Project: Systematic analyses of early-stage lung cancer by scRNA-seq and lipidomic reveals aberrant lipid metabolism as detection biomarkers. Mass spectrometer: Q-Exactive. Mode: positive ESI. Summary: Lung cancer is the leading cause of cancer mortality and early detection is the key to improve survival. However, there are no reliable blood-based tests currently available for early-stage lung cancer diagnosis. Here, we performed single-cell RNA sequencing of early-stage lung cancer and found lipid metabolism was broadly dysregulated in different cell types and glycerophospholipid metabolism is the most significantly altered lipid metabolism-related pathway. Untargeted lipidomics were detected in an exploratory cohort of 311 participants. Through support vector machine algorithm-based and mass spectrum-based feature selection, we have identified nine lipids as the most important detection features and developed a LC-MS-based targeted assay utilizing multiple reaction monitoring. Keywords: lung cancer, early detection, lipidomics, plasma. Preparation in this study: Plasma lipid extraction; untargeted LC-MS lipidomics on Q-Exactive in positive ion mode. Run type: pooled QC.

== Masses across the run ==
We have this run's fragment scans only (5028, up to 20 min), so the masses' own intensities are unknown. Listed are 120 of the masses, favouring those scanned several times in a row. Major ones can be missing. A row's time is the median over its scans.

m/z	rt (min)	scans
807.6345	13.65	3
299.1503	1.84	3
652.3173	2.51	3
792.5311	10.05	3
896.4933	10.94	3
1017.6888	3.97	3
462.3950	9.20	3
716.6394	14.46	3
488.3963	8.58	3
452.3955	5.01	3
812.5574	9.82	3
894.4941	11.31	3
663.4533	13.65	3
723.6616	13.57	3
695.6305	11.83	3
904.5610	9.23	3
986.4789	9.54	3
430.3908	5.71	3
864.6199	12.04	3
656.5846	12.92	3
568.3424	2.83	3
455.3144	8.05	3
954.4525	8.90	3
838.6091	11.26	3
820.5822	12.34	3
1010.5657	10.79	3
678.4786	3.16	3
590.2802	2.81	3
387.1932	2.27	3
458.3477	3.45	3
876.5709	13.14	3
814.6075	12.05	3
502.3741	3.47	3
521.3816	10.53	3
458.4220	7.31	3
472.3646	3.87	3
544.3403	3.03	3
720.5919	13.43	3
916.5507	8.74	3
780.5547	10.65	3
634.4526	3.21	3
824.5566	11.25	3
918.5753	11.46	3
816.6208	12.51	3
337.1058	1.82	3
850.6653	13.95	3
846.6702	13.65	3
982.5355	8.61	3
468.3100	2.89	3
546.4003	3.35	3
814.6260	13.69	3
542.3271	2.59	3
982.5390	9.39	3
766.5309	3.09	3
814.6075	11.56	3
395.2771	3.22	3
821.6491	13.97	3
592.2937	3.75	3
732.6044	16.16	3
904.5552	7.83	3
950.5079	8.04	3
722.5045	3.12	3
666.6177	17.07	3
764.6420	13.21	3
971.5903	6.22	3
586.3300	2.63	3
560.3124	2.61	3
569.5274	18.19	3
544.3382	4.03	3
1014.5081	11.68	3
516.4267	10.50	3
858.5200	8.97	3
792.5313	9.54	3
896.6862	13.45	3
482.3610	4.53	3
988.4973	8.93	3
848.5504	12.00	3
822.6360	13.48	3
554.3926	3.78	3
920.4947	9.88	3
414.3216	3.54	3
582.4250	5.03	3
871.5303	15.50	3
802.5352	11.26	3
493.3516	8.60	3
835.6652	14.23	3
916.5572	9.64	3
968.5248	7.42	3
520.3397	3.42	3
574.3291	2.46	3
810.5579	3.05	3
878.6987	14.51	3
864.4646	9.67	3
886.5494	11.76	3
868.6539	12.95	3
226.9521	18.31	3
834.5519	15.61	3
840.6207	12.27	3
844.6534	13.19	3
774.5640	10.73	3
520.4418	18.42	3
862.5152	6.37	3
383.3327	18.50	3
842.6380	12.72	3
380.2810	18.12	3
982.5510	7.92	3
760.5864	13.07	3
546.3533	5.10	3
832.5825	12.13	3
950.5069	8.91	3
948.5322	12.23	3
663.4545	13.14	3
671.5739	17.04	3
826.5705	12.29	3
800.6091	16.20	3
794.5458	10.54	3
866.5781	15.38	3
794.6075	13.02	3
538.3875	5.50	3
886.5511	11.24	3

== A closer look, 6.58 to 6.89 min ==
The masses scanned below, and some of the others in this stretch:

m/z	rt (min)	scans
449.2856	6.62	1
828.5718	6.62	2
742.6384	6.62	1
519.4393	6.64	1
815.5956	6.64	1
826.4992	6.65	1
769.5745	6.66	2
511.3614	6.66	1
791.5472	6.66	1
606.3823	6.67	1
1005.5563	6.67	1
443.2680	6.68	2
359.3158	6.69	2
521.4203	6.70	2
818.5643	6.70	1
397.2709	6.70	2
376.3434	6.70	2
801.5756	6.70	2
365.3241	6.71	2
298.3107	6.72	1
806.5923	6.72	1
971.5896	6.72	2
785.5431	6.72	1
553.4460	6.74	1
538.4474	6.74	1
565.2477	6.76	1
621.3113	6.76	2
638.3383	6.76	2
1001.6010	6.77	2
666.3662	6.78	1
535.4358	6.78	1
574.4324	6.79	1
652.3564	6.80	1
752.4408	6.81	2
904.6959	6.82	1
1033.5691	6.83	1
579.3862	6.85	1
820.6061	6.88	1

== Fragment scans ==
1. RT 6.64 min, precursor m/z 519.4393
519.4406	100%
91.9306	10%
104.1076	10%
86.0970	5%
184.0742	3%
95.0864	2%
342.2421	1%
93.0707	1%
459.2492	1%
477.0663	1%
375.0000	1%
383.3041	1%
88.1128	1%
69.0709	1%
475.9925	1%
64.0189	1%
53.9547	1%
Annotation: Fragments with one fitting formula: 104.1076 C5H14NO+, 95.0864 C7H11+, 93.0707 C7H9+, 88.1128 C5H14N+, 86.0970 C5H12N+, 69.0709 C5H9+, 64.0189 C4H2N+. Formula: undetermined. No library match.

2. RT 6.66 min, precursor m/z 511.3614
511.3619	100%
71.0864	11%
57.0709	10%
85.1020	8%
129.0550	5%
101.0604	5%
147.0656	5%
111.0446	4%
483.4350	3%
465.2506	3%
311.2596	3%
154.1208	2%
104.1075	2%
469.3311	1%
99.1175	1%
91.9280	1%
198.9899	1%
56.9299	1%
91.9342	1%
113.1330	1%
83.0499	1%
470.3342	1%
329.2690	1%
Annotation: Fragments with one fitting formula: 113.1330 C8H17+, 104.1075 C5H14NO+, 99.1175 C7H15+, 85.1020 C6H13+, 71.0864 C5H11+, 57.0709 C4H9+. Formula: undetermined. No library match.

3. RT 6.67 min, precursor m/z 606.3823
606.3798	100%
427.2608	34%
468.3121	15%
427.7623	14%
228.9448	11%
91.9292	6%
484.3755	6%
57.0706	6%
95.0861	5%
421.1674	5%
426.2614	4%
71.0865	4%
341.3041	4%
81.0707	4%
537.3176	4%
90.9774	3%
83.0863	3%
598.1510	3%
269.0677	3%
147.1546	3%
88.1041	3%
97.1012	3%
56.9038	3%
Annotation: Fragments with one fitting formula: 97.1012 C7H13+, 95.0861 C7H11+, 83.0863 C6H11+, 81.0707 C6H9+, 71.0865 C5H11+, 57.0706 C4H9+. Formula: undetermined. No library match.

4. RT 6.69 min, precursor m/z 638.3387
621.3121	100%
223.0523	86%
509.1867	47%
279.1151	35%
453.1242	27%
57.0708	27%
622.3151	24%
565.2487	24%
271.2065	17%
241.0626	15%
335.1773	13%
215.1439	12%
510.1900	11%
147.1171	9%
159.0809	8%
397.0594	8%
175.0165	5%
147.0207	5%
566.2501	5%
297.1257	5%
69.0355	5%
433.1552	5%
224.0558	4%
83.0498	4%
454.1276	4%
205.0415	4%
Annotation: [M+NH4]+ of C33H50O7P2; best candidate, uncertain: CC(C)(C)c1ccc(OP2OCC3(CO2)COP(=O)(Oc2ccc(C(C)(C)C)cc2C(C)(C)C)OC3)c(C(C)(C)C)c1. Estimated probability 0.55.
Ranked candidates for C33H50O7P2 [M+NH4]+:
- CC(C)(C)c1ccc(OP2OCC3(CO2)COP(=O)(Oc2ccc(C(C)(C)C)cc2C(C)(C)C)OC3)c(C(C)(C)C)c1 (55%)
- something else (45%)
Peak assignments:
- 621.3121: C33H51O7P2+
- 565.2487: C29H43O7P2+
- 509.1867: C25H35O7P2+
- 453.1242: C21H27O7P2+
- 433.1552: C19H31O7P2+
- 297.1257: C15H22O4P+
- 271.2065: C19H27O+
- 241.0626: C11H14O4P+
- 215.1439: C15H19O+
- 175.0165: C6H8O4P+
- 159.0809: C11H11O+
- 147.1171: C11H15+
- 147.0207: C5H8O3P+
- 83.0498: C5H7O+
- 57.0708: C4H9+

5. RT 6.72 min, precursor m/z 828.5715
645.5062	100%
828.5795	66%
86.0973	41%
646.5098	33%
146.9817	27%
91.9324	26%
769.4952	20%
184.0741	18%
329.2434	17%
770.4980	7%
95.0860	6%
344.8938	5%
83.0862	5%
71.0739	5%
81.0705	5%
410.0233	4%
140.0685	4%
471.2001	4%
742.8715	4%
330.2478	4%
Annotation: A weak lead: PC 35:1;O2, C43H84NO10P, [M+Na]+. Estimated probability 0.57.
Peak assignments:
- 828.5795: C43H84NNaO10P+ precursor
- 146.9817: C2H5NaO4P+
- 140.0685: C5H11NNaO2+
- 95.0860: C7H11+
- 86.0973: C5H12N+
- 83.0862: C6H11+
- 81.0705: C6H9+

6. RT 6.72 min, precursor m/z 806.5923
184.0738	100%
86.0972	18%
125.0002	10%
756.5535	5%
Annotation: A weak lead: PC 35:1;O2, C43H84NO10P, [M+H]+. Estimated probability 0.57.
Peak assignments:
- 756.5535: C42H79NO8P+
- 184.0738: C5H15NO4P+
- 125.0002: C2H6O4P+
- 86.0972: C5H12N+

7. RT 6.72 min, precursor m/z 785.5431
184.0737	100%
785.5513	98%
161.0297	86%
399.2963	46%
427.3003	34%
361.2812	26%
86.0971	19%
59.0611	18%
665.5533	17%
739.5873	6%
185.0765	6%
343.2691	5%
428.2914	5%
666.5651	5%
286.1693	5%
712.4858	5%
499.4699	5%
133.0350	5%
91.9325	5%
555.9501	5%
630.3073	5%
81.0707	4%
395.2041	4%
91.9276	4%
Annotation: Tentative composition C42H78N2O9P+. This scan alone may not settle the call. Estimated probability 0.66.
Peak assignments:
- 785.5513: C42H78N2O9P+ precursor
- 666.5651: C40H77NO4P+
- 184.0737: C5H15NO4P+
- 86.0971: C5H12N+
- 81.0707: C6H9+
- 59.0611: C2H7N2+

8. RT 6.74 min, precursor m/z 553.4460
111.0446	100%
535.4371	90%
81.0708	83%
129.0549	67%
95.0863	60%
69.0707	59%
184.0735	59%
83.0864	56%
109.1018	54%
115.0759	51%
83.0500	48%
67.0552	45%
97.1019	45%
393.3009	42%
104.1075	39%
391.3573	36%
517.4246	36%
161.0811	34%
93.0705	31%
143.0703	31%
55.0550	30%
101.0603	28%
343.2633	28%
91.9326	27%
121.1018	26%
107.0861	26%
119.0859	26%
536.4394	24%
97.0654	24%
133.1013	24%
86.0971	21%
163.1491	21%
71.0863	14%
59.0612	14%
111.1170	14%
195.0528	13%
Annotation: Neutral losses: H2O to 535.4371, 2 H2O to 517.4246. Fragments with one fitting formula: 163.1491 C12H19+, 121.1018 C9H13+, 119.0859 C9H11+, 111.1170 C8H15+, 109.1018 C8H13+, 107.0861 C8H11+, 104.1075 C5H14NO+, 97.1019 C7H13+, 95.0863 C7H11+, 93.0705 C7H9+, 86.0971 C5H12N+, 83.0864 C6H11+, 81.0708 C6H9+, 71.0863 C5H11+, 69.0707 C5H9+, 67.0552 C5H7+, 59.0612 C2H7N2+, 55.0550 C4H7+. Formula: undetermined. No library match.

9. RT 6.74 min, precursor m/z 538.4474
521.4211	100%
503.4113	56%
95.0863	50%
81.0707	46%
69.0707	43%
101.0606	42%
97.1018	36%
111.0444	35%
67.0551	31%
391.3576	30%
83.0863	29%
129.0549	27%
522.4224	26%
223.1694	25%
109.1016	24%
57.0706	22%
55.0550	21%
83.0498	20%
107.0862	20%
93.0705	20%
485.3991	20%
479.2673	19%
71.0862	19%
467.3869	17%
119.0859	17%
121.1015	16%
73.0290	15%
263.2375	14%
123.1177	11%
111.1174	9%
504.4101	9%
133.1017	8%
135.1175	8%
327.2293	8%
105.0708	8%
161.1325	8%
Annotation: Tentative composition C32H60NO5+. This scan alone may not settle the call. Estimated probability 0.74.
Peak assignments:
- 521.4211: C32H57O5+
- 504.4101: C31H54NO4+
- 503.4113: C32H55O4+
- 485.3991: C32H53O3+
- 391.3576: C26H47O2+
- 263.2375: C18H31O+
- 223.1694: C14H23O2+
- 161.1325: C12H17+
- 135.1175: C10H15+
- 133.1017: C10H13+
- 129.0549: C6H9O3+
- 123.1177: C9H15+
- 121.1015: C9H13+
- 119.0859: C9H11+
- 111.1174: C8H15+
- 111.0444: C6H7O2+
- 109.1016: C8H13+
- 107.0862: C8H11+
- 105.0708: C8H9+
- 101.0606: C5H9O2+
- 97.1018: C7H13+
- 95.0863: C7H11+
- 93.0705: C7H9+
- 83.0863: C6H11+
- 83.0498: C5H7O+
- 81.0707: C6H9+
- 73.0290: C3H5O2+
- 71.0862: C5H11+
- 69.0707: C5H9+
- 67.0551: C5H7+
- 57.0706: C4H9+
- 55.0550: C4H7+

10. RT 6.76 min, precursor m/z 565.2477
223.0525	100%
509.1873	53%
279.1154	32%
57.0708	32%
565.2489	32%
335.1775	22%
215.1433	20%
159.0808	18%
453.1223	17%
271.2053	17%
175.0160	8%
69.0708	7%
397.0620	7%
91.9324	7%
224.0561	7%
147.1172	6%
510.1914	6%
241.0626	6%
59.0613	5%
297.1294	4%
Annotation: Tentative composition C29H43O7P2+. Estimated probability 0.57.
Peak assignments:
- 565.2489: C29H43O7P2+ precursor
- 509.1873: C25H35O7P2+
- 453.1223: C21H27O7P2+
- 397.0620: C17H19O7P2+
- 297.1294: C22H17O+
- 271.2053: C19H27O+
- 241.0626: C11H14O4P+
- 215.1433: C15H19O+
- 175.0160: C6H8O4P+
- 159.0808: C11H11O+
- 147.1172: C11H15+
- 69.0708: C5H9+
- 57.0708: C4H9+

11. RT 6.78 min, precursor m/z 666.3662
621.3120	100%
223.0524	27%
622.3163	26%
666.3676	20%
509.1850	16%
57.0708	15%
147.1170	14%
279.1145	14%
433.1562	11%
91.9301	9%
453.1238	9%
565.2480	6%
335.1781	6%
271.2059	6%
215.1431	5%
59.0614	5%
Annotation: Neutral losses: C2H7N to 621.3120. Fragments with one fitting formula: 57.0708 C4H9+. Formula: undetermined. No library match.

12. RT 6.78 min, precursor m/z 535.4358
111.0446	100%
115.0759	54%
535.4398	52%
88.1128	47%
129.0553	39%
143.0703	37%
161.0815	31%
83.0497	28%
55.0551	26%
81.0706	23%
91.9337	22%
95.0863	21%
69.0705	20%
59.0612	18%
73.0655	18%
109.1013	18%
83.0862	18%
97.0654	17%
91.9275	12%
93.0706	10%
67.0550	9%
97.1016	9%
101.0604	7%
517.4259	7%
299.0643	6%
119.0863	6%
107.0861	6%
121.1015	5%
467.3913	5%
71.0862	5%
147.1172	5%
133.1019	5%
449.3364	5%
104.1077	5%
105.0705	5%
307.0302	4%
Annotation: Fragments with one fitting formula: 121.1015 C9H13+, 119.0863 C9H11+, 109.1013 C8H13+, 107.0861 C8H11+, 97.1016 C7H13+, 95.0863 C7H11+, 93.0706 C7H9+, 88.1128 C5H14N+, 83.0862 C6H11+, 81.0706 C6H9+, 69.0705 C5H9+, 67.0550 C5H7+, 59.0612 C2H7N2+, 55.0551 C4H7+. Formula: undetermined. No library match.

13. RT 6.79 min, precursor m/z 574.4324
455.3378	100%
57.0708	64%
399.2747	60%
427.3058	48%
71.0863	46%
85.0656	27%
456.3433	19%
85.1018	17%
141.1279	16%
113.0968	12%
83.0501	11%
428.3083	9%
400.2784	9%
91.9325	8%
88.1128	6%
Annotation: Tentative composition C31H60NO8+. This spectrum alone may not be enough to confirm it. Estimated probability 0.59.
Peak assignments:
- 455.3378: C26H47O6+
- 427.3058: C24H43O6+
- 399.2747: C22H39O6+
- 141.1279: C9H17O+
- 113.0968: C7H13O+
- 85.1018: C6H13+
- 85.0656: C5H9O+
- 83.0501: C5H7O+
- 71.0863: C5H11+
- 57.0708: C4H9+

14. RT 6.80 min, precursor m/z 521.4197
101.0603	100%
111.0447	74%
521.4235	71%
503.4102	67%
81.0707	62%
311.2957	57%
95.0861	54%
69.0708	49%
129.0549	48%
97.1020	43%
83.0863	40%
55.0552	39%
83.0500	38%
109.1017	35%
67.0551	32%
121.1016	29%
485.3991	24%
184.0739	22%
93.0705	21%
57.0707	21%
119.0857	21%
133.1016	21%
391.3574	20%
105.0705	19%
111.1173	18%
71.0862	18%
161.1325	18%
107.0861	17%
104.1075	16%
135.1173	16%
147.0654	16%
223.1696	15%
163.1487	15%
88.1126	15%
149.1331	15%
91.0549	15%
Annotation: Neutral losses: H2O to 503.4102, 2 H2O to 485.3991. Fragments with one fitting formula: 163.1487 C12H19+, 149.1331 C11H17+, 135.1173 C10H15+, 133.1016 C10H13+, 121.1016 C9H13+, 119.0857 C9H11+, 111.1173 C8H15+, 109.1017 C8H13+, 107.0861 C8H11+, 105.0705 C8H9+, 104.1075 C5H14NO+, 97.1020 C7H13+, 95.0861 C7H11+, 93.0705 C7H9+, 91.0549 C7H7+, 88.1126 C5H14N+, 83.0863 C6H11+, 81.0707 C6H9+, 71.0862 C5H11+, 69.0708 C5H9+, 67.0551 C5H7+, 57.0707 C4H9+, 55.0552 C4H7+. Formula: undetermined. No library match.

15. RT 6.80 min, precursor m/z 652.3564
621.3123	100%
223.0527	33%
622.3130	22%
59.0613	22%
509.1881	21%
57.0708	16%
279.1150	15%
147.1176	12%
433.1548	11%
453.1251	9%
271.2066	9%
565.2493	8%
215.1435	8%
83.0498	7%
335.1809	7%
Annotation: Fragments with one fitting formula: 147.1176 C11H15+, 59.0613 C2H7N2+, 57.0708 C4H9+. Formula: undetermined. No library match.

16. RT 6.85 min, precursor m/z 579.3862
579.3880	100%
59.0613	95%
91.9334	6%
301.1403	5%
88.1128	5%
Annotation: Fragments with one fitting formula: 88.1128 C5H14N+, 59.0613 C2H7N2+. Formula: undetermined. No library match.

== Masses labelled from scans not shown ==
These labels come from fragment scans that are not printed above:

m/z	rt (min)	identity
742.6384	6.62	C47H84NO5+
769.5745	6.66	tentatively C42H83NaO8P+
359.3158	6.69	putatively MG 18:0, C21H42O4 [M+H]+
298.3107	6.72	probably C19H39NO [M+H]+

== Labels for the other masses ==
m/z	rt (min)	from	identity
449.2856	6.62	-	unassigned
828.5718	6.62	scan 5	tentatively PC 35:1;O2, C43H84NO10P [M+Na]+
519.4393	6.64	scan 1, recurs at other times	unassigned (perhaps background, or a peak's tail)
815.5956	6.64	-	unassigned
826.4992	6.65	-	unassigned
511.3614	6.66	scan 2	unassigned
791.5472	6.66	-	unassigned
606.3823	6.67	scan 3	unassigned
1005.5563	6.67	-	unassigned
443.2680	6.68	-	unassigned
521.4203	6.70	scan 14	unassigned
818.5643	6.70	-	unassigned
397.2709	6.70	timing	probably [M+K]+ of the molecule that gives 359.3158 (putatively MG 18:0)
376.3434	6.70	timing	probably [M+NH4]+ of the molecule that gives 359.3158 (putatively MG 18:0)
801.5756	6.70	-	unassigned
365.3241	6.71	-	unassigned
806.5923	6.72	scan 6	tentatively PC 35:1;O2, C43H84NO10P [M+H]+
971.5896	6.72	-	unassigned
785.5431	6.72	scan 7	tentatively C42H78N2O9P+
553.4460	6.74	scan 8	unassigned
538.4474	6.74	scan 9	tentatively C32H60NO5+
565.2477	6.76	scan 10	tentatively C29H43O7P2+
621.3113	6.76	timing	probably [M+H]+ of the molecule that gives 638.3383 (C33H50O7P2), usually a lab contaminant
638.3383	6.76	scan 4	tentatively CC(C)(C)c1ccc(OP2OCC3(CO2)COP(=O)(Oc2ccc(C(C)(C)C)cc2C(C)(C)C)OC3)c(C(C)(C)C)c1, C33H50O7P2 [M+NH4]+, usually a lab contaminant
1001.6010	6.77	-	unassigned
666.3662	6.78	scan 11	unassigned
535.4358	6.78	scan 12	unassigned
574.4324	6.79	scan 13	tentatively C31H60NO8+
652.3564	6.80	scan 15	unassigned
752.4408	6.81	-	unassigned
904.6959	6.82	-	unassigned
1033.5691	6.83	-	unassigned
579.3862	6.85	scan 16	unassigned
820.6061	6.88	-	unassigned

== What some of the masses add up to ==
- At 6.69 min, 3 masses probably come from one molecule, putatively MG 18:0 (C21H42O4): 359.3158 [M+H]+, 376.3434 [M+NH4]+ and 397.2709 [M+K]+.
- At 6.76 min, 2 masses probably come from one molecule, tentatively CC(C)(C)c1ccc(OP2OCC3(CO2)COP(=O)(Oc2ccc(C(C)(C)C)cc2C(C)(C)C)OC3)c(C(C)(C)C)c1 (C33H50O7P2), usually a lab contaminant: 638.3383 [M+NH4]+ and 621.3113 [M+H]+.